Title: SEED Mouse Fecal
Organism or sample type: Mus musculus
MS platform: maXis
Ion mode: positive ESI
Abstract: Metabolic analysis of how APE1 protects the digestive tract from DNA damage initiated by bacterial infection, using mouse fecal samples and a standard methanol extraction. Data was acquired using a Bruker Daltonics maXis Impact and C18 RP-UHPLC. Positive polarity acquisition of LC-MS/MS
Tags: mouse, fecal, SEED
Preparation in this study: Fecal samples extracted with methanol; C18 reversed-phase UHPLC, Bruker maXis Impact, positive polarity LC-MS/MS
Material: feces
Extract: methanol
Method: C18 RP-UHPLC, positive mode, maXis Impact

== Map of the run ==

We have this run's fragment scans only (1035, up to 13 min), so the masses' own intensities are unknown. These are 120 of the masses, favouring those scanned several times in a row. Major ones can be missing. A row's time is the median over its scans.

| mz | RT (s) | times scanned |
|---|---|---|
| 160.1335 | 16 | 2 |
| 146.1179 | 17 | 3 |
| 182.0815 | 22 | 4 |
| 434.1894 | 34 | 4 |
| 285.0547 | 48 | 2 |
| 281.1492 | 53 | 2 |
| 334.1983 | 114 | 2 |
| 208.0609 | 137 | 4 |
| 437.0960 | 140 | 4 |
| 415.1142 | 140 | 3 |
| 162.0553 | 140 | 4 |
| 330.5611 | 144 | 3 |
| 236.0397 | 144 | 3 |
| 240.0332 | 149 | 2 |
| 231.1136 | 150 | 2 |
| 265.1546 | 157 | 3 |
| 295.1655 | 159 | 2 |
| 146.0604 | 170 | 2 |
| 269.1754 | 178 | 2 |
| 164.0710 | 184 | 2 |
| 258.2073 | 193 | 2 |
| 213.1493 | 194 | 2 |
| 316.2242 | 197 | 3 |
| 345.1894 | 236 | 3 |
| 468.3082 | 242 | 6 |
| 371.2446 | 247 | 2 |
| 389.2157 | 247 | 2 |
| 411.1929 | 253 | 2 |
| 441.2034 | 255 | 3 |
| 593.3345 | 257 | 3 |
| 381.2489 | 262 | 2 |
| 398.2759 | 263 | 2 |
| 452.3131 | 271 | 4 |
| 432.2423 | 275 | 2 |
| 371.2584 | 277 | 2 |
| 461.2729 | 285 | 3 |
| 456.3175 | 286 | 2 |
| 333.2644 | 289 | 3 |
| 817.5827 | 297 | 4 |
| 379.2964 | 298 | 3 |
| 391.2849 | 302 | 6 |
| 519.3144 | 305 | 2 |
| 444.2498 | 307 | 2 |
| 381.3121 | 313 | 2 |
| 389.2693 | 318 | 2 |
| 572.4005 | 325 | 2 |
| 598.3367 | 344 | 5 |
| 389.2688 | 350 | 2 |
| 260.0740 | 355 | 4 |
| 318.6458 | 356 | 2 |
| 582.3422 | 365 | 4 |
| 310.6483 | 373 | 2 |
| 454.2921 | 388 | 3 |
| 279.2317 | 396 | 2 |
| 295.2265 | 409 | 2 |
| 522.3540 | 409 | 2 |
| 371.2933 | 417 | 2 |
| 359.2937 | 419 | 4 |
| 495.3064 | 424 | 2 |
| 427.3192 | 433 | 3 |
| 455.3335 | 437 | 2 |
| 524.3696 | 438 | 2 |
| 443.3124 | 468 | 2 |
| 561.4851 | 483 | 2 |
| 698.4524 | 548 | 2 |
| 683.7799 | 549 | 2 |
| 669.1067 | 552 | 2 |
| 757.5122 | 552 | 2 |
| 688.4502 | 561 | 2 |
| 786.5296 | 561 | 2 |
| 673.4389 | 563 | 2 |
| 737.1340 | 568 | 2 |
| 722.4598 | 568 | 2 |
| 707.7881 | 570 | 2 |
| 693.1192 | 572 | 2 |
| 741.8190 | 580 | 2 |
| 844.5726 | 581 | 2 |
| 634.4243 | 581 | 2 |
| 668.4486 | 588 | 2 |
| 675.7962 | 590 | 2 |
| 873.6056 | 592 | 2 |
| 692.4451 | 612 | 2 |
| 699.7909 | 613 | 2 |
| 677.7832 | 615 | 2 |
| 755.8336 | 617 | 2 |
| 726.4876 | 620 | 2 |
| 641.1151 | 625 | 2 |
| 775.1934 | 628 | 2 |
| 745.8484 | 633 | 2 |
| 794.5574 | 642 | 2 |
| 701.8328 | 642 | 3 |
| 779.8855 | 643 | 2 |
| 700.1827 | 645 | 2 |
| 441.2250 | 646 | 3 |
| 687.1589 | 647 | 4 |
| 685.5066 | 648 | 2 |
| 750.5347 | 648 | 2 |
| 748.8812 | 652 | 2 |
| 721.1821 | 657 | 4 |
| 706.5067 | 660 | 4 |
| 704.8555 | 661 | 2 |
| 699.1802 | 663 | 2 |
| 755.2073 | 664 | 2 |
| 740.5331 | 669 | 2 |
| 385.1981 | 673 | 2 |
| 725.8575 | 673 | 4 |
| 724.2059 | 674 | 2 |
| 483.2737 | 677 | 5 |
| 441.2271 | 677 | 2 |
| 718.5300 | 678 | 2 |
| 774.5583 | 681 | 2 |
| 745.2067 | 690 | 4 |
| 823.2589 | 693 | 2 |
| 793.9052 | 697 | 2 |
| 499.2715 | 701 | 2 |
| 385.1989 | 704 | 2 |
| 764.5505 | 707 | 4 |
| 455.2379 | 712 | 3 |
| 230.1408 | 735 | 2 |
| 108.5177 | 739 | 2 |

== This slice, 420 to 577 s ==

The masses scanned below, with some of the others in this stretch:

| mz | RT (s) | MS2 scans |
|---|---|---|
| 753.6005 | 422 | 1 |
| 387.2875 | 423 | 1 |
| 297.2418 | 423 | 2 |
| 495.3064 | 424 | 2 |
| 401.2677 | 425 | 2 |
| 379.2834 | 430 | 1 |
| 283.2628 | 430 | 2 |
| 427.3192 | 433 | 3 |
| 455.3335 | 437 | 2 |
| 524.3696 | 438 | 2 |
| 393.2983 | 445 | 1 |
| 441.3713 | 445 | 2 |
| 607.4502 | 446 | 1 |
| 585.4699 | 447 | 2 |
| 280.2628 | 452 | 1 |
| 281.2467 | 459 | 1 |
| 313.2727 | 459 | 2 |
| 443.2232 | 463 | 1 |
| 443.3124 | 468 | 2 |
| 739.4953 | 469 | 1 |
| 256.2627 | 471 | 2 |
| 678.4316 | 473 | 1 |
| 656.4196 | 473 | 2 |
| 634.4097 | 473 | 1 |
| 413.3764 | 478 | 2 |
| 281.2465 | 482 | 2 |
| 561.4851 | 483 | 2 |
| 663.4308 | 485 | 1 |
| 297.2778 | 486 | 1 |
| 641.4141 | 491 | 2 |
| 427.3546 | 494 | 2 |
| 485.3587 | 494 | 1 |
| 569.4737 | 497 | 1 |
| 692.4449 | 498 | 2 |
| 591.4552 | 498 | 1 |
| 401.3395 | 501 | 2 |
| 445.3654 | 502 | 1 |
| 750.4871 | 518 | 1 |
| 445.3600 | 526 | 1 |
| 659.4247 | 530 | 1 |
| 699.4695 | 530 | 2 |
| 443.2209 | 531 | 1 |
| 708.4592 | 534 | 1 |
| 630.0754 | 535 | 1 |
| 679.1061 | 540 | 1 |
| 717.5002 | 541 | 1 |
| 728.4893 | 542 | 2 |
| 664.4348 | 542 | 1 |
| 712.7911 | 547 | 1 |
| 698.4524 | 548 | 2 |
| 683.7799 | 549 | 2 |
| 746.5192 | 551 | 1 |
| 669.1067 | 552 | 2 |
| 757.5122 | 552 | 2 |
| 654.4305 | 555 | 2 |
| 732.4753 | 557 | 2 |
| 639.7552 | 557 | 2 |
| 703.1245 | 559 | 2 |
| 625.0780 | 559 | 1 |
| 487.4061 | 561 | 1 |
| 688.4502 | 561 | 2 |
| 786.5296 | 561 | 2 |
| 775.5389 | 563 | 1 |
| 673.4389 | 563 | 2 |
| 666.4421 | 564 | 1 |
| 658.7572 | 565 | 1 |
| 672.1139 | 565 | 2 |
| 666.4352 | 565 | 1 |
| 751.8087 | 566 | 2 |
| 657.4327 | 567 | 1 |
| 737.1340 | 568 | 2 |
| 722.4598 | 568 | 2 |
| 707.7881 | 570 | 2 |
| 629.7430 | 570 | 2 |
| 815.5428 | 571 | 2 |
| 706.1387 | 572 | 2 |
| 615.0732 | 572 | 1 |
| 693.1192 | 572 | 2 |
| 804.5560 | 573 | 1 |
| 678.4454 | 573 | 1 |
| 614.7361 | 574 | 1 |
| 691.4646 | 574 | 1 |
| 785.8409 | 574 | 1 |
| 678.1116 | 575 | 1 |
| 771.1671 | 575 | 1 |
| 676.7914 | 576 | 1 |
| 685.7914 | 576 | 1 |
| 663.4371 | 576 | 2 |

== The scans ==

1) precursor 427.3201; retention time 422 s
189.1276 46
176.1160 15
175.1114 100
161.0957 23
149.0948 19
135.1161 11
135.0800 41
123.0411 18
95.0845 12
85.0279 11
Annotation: Tentative composition C28H43O3+. A better scan would help confirm this. Confidence 0.61.
Assigned peaks: m/z 85.0279 C4H5O2+ | m/z 95.0845 C7H11+ | m/z 135.0800 C9H11O+ | m/z 135.1161 C10H15+ | m/z 149.0948 C10H13O+ | m/z 161.0957 C11H13O+ | m/z 175.1114 C12H15O+ | m/z 189.1276 C13H17O+

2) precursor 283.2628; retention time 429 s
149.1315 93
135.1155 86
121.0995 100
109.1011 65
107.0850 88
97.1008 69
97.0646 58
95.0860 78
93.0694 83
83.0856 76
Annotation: Likely formula C18H34O2 ([M+H]+, ion C18H35O2+). Confidence 0.86.
Assigned peaks: m/z 83.0856 C6H11+ | m/z 93.0694 C7H9+ | m/z 95.0860 C7H11+ | m/z 97.0646 C6H9O+ | m/z 97.1008 C7H13+ | m/z 107.0850 C8H11+ | m/z 109.1011 C8H13+ | m/z 135.1155 C10H15+ | m/z 149.1315 C11H17+

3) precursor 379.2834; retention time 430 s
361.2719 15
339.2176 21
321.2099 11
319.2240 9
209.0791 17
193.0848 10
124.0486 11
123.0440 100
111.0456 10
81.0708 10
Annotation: Tentative composition C23H39O4+. Confidence 0.79.
Assigned peaks: m/z 81.0708 C6H9+ | m/z 111.0456 C6H7O2+ | m/z 123.0440 C7H7O2+ | m/z 193.0848 C11H13O3+ | m/z 209.0791 C11H13O4+ | m/z 361.2719 C23H37O3+

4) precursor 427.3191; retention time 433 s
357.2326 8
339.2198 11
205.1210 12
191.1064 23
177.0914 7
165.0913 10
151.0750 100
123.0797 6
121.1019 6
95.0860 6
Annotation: Tentative composition C28H43O3+. Confidence 0.82.
Assigned peaks: m/z 95.0860 C7H11+ | m/z 121.1019 C9H13+ | m/z 123.0797 C8H11O+ | m/z 151.0750 C9H11O2+ | m/z 165.0913 C10H13O2+ | m/z 177.0914 C11H13O2+ | m/z 191.1064 C12H15O2+ | m/z 205.1210 C13H17O2+
Possible structures for C28H42O3 [M+H]+ (probability): 13'-Hydroxy-gamma-tocotrienol, CC(=CCCC(C)=CCCC(C)=CCCC1(C)CCc2cc(O)c(C)c(C)c2O1)CO 30% | not listed 70%

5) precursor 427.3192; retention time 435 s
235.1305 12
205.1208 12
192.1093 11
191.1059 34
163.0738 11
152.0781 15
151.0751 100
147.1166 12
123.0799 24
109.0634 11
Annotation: Tentative composition C28H43O3+. A better scan would help confirm this. Confidence 0.87.
Assigned peaks: m/z 109.0634 C7H9O+ | m/z 123.0799 C8H11O+ | m/z 147.1166 C11H15+ | m/z 151.0751 C9H11O2+ | m/z 191.1059 C12H15O2+ | m/z 205.1208 C13H17O2+

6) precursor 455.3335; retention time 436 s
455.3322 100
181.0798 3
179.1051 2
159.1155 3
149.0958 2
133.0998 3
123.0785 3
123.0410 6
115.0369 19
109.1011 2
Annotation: Tentative composition C24H48NaO6+. A better scan would help confirm this. Confidence 0.69.
Assigned peaks: m/z 109.1011 C8H13+ | m/z 115.0369 C3H8NaO3+ | m/z 123.0410 C5H8NaO2+ | m/z 123.0785 C6H12NaO+ | m/z 149.0958 C10H13O+ | m/z 179.1051 C9H16NaO2+ | m/z 455.3322 precursor

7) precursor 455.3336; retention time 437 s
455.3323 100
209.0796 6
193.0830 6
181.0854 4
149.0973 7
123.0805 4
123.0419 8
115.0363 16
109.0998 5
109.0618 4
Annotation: Tentative composition C24H48NaO6+. A better scan would help confirm this. Confidence 0.68.
Assigned peaks: m/z 109.0618 C5H10NaO+ | m/z 115.0363 C3H8NaO3+ | m/z 123.0419 C5H8NaO2+ | m/z 123.0805 C8H11O+ | m/z 149.0973 C10H13O+ | m/z 455.3323 precursor

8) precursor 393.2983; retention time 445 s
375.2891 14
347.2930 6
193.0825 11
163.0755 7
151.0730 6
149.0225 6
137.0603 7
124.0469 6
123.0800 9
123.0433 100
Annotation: Likely formula C24H40O4 ([M+H]+, ion C24H41O4+). Confidence 0.78.
Assigned peaks: m/z 123.0433 C7H7O2+ | m/z 123.0800 C8H11O+ | m/z 137.0603 C8H9O2+ | m/z 149.0225 C8H5O3+ | m/z 163.0755 C10H11O2+ | m/z 347.2930 C23H39O2+ | m/z 375.2891 C24H39O3+

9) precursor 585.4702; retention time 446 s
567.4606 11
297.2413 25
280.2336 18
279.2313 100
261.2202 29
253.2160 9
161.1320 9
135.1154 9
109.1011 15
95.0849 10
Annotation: Tentative composition C34H65O7+.
Assigned peaks: m/z 95.0849 C7H11+ | m/z 109.1011 C8H13+ | m/z 161.1320 C12H17+ | m/z 253.2160 C16H29O2+ | m/z 261.2202 C18H29O+ | m/z 279.2313 C18H31O2+ | m/z 297.2413 C18H33O3+ | m/z 567.4606 C34H63O6+

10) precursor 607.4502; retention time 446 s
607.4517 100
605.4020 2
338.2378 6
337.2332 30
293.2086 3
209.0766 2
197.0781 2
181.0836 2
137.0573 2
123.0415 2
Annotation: Tentative composition C34H64NaO7+. A better scan would help confirm this. Confidence 0.67.
Assigned peaks: m/z 123.0415 C5H8NaO2+ | m/z 137.0573 C6H10NaO2+ | m/z 181.0836 C8H14NaO3+ | m/z 197.0781 C8H14NaO4+ | m/z 337.2332 C18H34NaO4+ | m/z 607.4517 precursor

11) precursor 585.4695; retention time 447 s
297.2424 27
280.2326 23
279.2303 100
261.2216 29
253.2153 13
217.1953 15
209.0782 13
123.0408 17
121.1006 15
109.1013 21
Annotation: Tentative composition C34H65O7+.
Assigned peaks: m/z 109.1013 C8H13+ | m/z 121.1006 C9H13+ | m/z 217.1953 C16H25+ | m/z 253.2153 C16H29O2+ | m/z 261.2216 C18H29O+ | m/z 279.2303 C18H31O2+ | m/z 297.2424 C18H33O3+

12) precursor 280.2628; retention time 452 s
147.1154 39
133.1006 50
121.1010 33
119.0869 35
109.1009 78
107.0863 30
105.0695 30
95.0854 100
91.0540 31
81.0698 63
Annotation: Likely the lipid FA 18:2 amide (C18H33NO, [M+H]+). Confidence 0.76.
Assigned peaks: m/z 81.0698 C6H9+ | m/z 91.0540 C7H7+ | m/z 95.0854 C7H11+ | m/z 105.0695 C8H9+ | m/z 107.0863 C8H11+ | m/z 109.1009 C8H13+ | m/z 119.0869 C9H11+ | m/z 121.1010 C9H13+ | m/z 133.1006 C10H13+

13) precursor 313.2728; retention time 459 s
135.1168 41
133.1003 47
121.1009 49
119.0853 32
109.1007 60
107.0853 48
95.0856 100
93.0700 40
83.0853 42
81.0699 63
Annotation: Likely formula C19H36O3 ([M+H]+, ion C19H37O3+). Confidence 0.79.
Assigned peaks: m/z 81.0699 C6H9+ | m/z 83.0853 C6H11+ | m/z 93.0700 C7H9+ | m/z 95.0856 C7H11+ | m/z 107.0853 C8H11+ | m/z 109.1007 C8H13+ | m/z 119.0853 C9H11+ | m/z 121.1009 C9H13+ | m/z 133.1003 C10H13+ | m/z 135.1168 C10H15+

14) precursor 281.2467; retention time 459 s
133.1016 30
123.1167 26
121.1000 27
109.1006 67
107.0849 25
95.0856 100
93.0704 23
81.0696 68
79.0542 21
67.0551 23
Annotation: Tentatively the lipid FA 18:1;O (C18H34O3, [M+H-H2O]+). Confidence 0.56.
Assigned peaks: m/z 67.0551 C5H7+ | m/z 79.0542 C6H7+ | m/z 81.0696 C6H9+ | m/z 93.0704 C7H9+ | m/z 95.0856 C7H11+ | m/z 107.0849 C8H11+ | m/z 109.1006 C8H13+ | m/z 121.1000 C9H13+ | m/z 123.1167 C9H15+ | m/z 133.1016 C10H13+

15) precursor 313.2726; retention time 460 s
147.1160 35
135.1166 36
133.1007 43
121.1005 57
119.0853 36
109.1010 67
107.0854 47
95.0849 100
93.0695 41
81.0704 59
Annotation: Likely formula C19H36O3 ([M+H]+, ion C19H37O3+). Confidence 0.79.
Assigned peaks: m/z 81.0704 C6H9+ | m/z 93.0695 C7H9+ | m/z 95.0849 C7H11+ | m/z 107.0854 C8H11+ | m/z 109.1010 C8H13+ | m/z 119.0853 C9H11+ | m/z 121.1005 C9H13+ | m/z 133.1007 C10H13+ | m/z 135.1166 C10H15+ | m/z 147.1160 C11H15+

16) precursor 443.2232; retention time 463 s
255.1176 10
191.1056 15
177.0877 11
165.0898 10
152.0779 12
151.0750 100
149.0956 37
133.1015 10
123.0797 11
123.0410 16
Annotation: Low-mass fragments fit 133.1015 C10H13+.

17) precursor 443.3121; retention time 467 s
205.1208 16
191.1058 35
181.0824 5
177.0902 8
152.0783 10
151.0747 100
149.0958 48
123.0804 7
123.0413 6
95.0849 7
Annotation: [M+H]+ of C28H42O4; a weak lead is CC(=CCCC1(C)CCc2c(C)c(O)cc(C)c2O1)CCC=C(C)CCCC(C)C(=O)O or something close to it. Confidence 0.51.
Assigned peaks: m/z 95.0849 C7H11+ | m/z 123.0804 C8H11O+ | m/z 149.0958 C10H13O+ | m/z 151.0747 C9H11O2+ | m/z 177.0902 C11H13O2+ | m/z 191.1058 C12H15O2+ | m/z 205.1208 C13H17O2+
Possible structures for C28H42O4 [M+H]+ (probability): CC(=CCCC1(C)CCc2c(C)c(O)cc(C)c2O1)CCC=C(C)CCCC(C)C(=O)O 8% | COc1cc(C)c2c(c1)CCC(C)(CCC=C(C)CCC=C(C)CCCC(C)C(=O)O)O2 8% | CC(=CCCC1(C)CCc2cc(O)c(C)c(C)c2O1)CCC=C(C)CCCC(C)C(=O)O (in silico) 7% | COC(=O)C(C)CCCC(C)=CCCC(C)=CCCC1(C)CCc2cc(O)cc(C)c2O1 4% | not listed 73%

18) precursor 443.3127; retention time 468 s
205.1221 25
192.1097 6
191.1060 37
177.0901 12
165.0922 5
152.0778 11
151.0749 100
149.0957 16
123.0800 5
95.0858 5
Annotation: [M+H]+ of C28H42O4; a weak lead is CC(=CCCC1(C)CCc2c(C)c(O)cc(C)c2O1)CCC=C(C)CCCC(C)C(=O)O or something close to it. Confidence 0.52. Class: Prenol lipids.
Assigned peaks: m/z 95.0858 C7H11+ | m/z 123.0800 C8H11O+ | m/z 149.0957 C10H13O+ | m/z 151.0749 C9H11O2+ | m/z 165.0922 C10H13O2+ | m/z 177.0901 C11H13O2+ | m/z 191.1060 C12H15O2+ | m/z 205.1221 C13H17O2+
Possible structures for C28H42O4 [M+H]+ (probability): CC(=CCCC1(C)CCc2c(C)c(O)cc(C)c2O1)CCC=C(C)CCCC(C)C(=O)O 8% | COc1cc(C)c2c(c1)CCC(C)(CCC=C(C)CCC=C(C)CCCC(C)C(=O)O)O2 8% | CC(=CCCC1(C)CCc2cc(O)c(C)c(C)c2O1)CCC=C(C)CCCC(C)C(=O)O (in silico) 7% | COC(=O)C(C)CCCC(C)=CCCC(C)=CCCC1(C)CCc2cc(O)cc(C)c2O1 4% | not listed 73%

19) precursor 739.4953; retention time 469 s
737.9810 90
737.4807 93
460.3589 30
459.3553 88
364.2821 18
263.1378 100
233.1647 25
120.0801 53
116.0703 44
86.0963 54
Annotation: Likely formula C42H66N4O7 ([M+H]+, ion C42H67N4O7+). A better scan would help confirm this. Confidence 0.79.
Assigned peaks: m/z 86.0963 C5H12N+ | m/z 116.0703 C5H10NO2+ | m/z 120.0801 C8H10N+ | m/z 233.1647 C14H21N2O+

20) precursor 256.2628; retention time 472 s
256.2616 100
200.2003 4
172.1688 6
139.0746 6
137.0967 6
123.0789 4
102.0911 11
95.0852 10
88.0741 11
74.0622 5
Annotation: Likely formula C16H33NO ([M+H]+, ion C16H34NO+). Confidence 0.97.
Assigned peaks: m/z 95.0852 C7H11+ | m/z 102.0911 C5H12NO+ | m/z 172.1688 C10H22NO+ | m/z 200.2003 C12H26NO+ | m/z 256.2616 precursor
Possible structures for C16H33NO [M+H]+ (probability): Palmitamide, CCCCCCCCCCCCCCCC(N)=O 24% | not listed 76%

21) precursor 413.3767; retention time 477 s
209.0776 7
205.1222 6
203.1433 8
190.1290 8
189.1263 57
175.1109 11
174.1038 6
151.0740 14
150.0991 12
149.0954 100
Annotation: [M+H-H2O]+ of C29H50O2; a weak lead is alpha-Tocopherol, Cc1c(C)c2c(c(C)c1O)CCC(C)(CCCC(C)CCCC(C)CCCC(C)C)O2 or something close to it. Confidence 0.58.
Assigned peaks: m/z 149.0954 C10H13O+ | m/z 175.1109 C12H15O+ | m/z 189.1263 C13H17O+ | m/z 203.1433 C14H19O+

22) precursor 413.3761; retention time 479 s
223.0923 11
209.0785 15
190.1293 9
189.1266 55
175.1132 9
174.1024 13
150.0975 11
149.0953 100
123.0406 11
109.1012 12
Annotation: Likely alpha-Tocopherol, Cc1c(C)c2c(c(C)c1O)CCC(C)(CCCC(C)CCCC(C)CCCC(C)C)O2 or a close isomer (C29H50O2, [M+H-H2O]+). A better scan would help confirm this. Confidence 0.86.
Assigned peaks: m/z 109.1012 C8H13+ | m/z 149.0953 C10H13O+ | m/z 175.1132 C12H15O+ | m/z 189.1266 C13H17O+

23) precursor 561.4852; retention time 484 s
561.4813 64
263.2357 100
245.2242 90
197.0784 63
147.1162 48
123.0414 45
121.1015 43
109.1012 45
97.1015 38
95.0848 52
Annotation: Low-mass fragments fit 121.1015 C9H13+, 97.1015 C7H13+.

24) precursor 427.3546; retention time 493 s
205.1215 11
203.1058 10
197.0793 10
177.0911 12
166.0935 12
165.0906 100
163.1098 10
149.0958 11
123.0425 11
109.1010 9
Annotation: Tentative composition C29H47O2+. Confidence 0.54.
Assigned peaks: m/z 109.1010 C8H13+ | m/z 149.0958 C10H13O+ | m/z 165.0906 C10H13O2+ | m/z 177.0911 C11H13O2+ | m/z 203.1058 C13H15O2+ | m/z 205.1215 C13H17O2+

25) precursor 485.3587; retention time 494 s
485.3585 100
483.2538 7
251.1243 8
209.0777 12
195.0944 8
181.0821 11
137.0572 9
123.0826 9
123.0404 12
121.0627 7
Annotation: Likely formula C29H50O4 ([M+Na]+, ion C29H50NaO4+). Confidence 0.88. Class: Prenol lipids. Another ion of the same compound would help confirm this.
Assigned peaks: m/z 121.0627 C6H10NaO+ | m/z 123.0404 C5H8NaO2+ | m/z 137.0572 C6H10NaO2+ | m/z 181.0821 C8H14NaO3+ | m/z 209.0777 C9H14NaO4+ | m/z 251.1243 C12H20NaO4+ | m/z 485.3585 precursor

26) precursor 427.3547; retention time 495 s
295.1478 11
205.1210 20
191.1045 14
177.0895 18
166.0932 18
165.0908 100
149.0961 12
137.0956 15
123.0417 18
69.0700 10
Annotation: Tentative composition C29H47O2+. Confidence 0.56.
Assigned peaks: m/z 69.0700 C5H9+ | m/z 137.0956 C9H13O+ | m/z 149.0961 C10H13O+ | m/z 165.0908 C10H13O2+ | m/z 205.1210 C13H17O2+
Possible structures for C29H46O2 [M+H]+ (probability): CC(C)=CCCC(C)=CCCC(C)CCCC1(C)CCc2c(C)c(O)c(C)c(C)c2O1 9% | Cc1c(C)c2c(c(C)c1O)CCC(C)(CCCC(C)CC=CC(C)C=CCC(C)C)O2 3% | not listed 88%

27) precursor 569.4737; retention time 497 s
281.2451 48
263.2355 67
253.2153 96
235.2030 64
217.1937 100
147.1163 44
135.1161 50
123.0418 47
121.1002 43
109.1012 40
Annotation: Tentative composition C34H65O6+. Another ion of the same compound would help confirm this. Confidence 0.59.
Assigned peaks: m/z 109.1012 C8H13+ | m/z 121.1002 C9H13+ | m/z 135.1161 C10H15+ | m/z 147.1163 C11H15+ | m/z 217.1937 C16H25+ | m/z 253.2153 C16H29O2+ | m/z 263.2355 C18H31O+

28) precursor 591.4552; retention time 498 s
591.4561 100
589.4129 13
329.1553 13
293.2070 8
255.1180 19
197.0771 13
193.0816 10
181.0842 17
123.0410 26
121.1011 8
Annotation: Tentative composition C34H64NaO6+. A better scan would help confirm this. Confidence 0.70.
Assigned peaks: m/z 121.1011 C9H13+ | m/z 123.0410 C5H8NaO2+ | m/z 181.0842 C8H14NaO3+ | m/z 197.0771 C8H14NaO4+ | m/z 293.2070 C16H30NaO3+ | m/z 591.4561 precursor
Possible structures for C34H64O6 [M+Na]+ (probability): 4,7-di(nonanoyloxy)heptyl nonanoate, CCCCCCCCC(=O)OCCCC(CCCOC(=O)CCCCCCCC)OC(=O)CCCCCCCC 10% | not listed 90%

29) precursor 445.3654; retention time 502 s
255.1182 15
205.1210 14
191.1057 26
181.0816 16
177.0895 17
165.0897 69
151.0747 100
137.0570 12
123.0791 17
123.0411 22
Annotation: Tentative composition C29H49O3+. A better scan would help confirm this. Confidence 0.76.
Assigned peaks: m/z 123.0791 C8H11O+ | m/z 151.0747 C9H11O2+ | m/z 165.0897 C10H13O2+ | m/z 177.0895 C11H13O2+ | m/z 191.1057 C12H15O2+ | m/z 205.1210 C13H17O2+

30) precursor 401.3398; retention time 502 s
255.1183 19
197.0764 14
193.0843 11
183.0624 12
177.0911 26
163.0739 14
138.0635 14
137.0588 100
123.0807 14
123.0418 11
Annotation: Tentative composition C27H45O2+. A better scan would help confirm this. Confidence 0.69.
Assigned peaks: m/z 123.0807 C8H11O+ | m/z 137.0588 C8H9O2+ | m/z 177.0911 C11H13O2+

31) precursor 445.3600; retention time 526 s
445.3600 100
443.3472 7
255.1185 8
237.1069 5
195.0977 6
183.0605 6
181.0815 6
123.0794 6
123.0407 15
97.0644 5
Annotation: Not annotated.

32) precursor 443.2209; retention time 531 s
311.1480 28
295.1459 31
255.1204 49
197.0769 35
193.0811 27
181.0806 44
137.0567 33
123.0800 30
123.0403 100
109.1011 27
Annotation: Tentative composition C20H36NaO9+. A better scan would help confirm this. Confidence 0.58.
Assigned peaks: m/z 109.1011 C8H13+ | m/z 123.0403 C5H8NaO2+ | m/z 123.0800 C8H11O+ | m/z 137.0567 C6H10NaO2+ | m/z 197.0769 C8H14NaO4+ | m/z 255.1204 C11H20NaO5+ | m/z 311.1480 C14H24NaO6+

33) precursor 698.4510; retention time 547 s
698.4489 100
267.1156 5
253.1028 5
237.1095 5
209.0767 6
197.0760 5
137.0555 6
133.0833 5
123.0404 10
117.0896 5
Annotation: Unassigned.

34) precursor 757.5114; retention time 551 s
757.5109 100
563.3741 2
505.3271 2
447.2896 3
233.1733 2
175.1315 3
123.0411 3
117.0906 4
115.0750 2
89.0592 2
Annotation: Low-mass fragments fit 89.0592 C4H9O2+.

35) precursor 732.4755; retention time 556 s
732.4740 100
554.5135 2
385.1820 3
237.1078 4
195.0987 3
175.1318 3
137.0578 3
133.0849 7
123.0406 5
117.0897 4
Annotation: No confident match or formula.

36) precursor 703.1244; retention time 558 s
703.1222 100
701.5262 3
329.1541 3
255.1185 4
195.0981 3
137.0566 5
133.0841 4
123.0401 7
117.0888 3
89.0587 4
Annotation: Low-mass fragments fit 89.0587 C4H9O2+.

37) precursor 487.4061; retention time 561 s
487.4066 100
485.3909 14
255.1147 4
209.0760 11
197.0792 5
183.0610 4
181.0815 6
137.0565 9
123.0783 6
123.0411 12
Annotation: Unknown.

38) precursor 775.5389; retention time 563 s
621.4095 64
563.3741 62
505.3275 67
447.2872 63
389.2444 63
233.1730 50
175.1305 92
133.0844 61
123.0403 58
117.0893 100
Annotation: No annotation.

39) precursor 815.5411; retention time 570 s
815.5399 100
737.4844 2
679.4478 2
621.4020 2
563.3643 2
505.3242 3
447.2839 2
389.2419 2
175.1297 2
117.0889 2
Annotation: Unassigned.

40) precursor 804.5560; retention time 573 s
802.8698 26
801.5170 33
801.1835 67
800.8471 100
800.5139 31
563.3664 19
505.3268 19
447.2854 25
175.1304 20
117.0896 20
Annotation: Not annotated.

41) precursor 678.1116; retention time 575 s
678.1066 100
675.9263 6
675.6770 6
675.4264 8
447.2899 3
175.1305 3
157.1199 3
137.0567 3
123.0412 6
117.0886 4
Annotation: No confident match or formula.

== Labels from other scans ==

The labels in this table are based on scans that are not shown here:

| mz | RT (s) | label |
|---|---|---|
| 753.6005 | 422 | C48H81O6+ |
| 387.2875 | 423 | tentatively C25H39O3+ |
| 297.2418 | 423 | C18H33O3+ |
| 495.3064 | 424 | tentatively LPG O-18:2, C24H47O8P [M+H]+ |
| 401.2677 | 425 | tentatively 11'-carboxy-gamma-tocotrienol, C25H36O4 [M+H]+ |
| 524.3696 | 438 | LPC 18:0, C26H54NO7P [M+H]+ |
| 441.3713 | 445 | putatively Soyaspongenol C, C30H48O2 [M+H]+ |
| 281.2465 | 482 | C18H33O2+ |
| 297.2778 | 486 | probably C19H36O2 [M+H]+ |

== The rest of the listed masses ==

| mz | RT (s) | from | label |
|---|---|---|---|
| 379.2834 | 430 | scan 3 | tentatively C23H39O4+ |
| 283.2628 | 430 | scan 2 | probably C18H34O2 [M+H]+ |
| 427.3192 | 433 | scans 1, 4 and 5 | tentatively C28H43O3+ |
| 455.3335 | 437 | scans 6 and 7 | tentatively C24H48NaO6+ |
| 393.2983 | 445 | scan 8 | probably C24H40O4 [M+H]+ |
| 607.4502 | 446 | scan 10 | tentatively C34H64NaO7+ |
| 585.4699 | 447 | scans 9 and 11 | tentatively C34H65O7+ |
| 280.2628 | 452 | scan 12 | likely FA 18:2 amide, C18H33NO [M+H]+ |
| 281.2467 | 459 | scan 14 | tentatively FA 18:1;O, C18H34O3 [M+H-H2O]+ |
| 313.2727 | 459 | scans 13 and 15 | probably C19H36O3 [M+H]+ |
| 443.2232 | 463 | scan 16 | no label |
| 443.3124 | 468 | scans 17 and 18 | tentatively CC(=CCCC1(C)CCc2c(C)c(O)cc(C)c2O1)CCC=C(C)CCCC(C)C(=O)O or an isomer, C28H42O4 [M+H]+ |
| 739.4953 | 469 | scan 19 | probably C42H66N4O7 [M+H]+ |
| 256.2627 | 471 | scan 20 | probably C16H33NO [M+H]+ |
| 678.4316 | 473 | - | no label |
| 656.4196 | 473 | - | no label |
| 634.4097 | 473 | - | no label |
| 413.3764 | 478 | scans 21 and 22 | likely alpha-Tocopherol or an isomer, C29H50O2 [M+H-H2O]+ |
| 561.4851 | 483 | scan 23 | no label |
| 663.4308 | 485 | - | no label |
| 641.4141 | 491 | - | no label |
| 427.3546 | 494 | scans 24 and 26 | tentatively C29H47O2+ |
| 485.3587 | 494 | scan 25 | probably C29H50O4 [M+Na]+ |
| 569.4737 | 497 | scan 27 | tentatively C34H65O6+ |
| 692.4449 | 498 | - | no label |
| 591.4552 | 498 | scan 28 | tentatively C34H64NaO6+ |
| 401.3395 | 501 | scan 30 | tentatively C27H45O2+ |
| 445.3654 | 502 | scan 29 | tentatively C29H49O3+ |
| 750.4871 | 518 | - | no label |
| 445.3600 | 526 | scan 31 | no label |
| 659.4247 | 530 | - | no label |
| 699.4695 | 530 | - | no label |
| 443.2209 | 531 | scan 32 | tentatively C20H36NaO9+ |
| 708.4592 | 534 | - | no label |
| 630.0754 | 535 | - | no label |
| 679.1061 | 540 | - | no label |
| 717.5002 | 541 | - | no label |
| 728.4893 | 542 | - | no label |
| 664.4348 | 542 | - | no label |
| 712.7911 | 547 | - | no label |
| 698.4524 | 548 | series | probably a PEG-type polymer or detergent, one of a series with steps of C2H4O |
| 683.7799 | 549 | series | probably a PEG-type polymer or detergent, one of a series with steps of C2H4O |
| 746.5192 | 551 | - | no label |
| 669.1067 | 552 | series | probably a PEG-type polymer or detergent, one of a series with steps of C2H4O |
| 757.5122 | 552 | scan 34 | no label |
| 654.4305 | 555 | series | probably a PEG-type polymer or detergent, one of a series with steps of C2H4O |
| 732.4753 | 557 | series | probably a PEG-type polymer or detergent, one of a series with steps of C2H4O |
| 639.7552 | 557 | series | probably a PEG-type polymer or detergent, one of a series with steps of C2H4O |
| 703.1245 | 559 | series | probably a PEG-type polymer or detergent, one of a series with steps of C2H4O |
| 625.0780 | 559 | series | probably a PEG-type polymer or detergent, one of a series with steps of C2H4O |
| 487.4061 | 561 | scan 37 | no label |
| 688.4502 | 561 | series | probably a PEG-type polymer or detergent, one of a series with steps of C2H4O |
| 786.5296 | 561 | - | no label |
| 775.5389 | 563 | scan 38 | no label |
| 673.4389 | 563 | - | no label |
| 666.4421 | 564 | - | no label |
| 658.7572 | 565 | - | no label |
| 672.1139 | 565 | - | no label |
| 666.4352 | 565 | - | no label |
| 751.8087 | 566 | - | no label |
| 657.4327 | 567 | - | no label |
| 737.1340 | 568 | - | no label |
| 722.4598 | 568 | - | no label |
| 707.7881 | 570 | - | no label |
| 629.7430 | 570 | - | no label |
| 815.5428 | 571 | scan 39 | no label |
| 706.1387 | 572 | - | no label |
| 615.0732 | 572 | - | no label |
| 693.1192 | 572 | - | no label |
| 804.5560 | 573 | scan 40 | no label |
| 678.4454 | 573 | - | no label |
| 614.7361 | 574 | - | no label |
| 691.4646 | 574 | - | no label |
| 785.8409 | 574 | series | probably a PEG-type polymer or detergent, one of a series with steps of C2H4O |
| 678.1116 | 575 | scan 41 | no label |
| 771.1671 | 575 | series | probably a PEG-type polymer or detergent, one of a series with steps of C2H4O |
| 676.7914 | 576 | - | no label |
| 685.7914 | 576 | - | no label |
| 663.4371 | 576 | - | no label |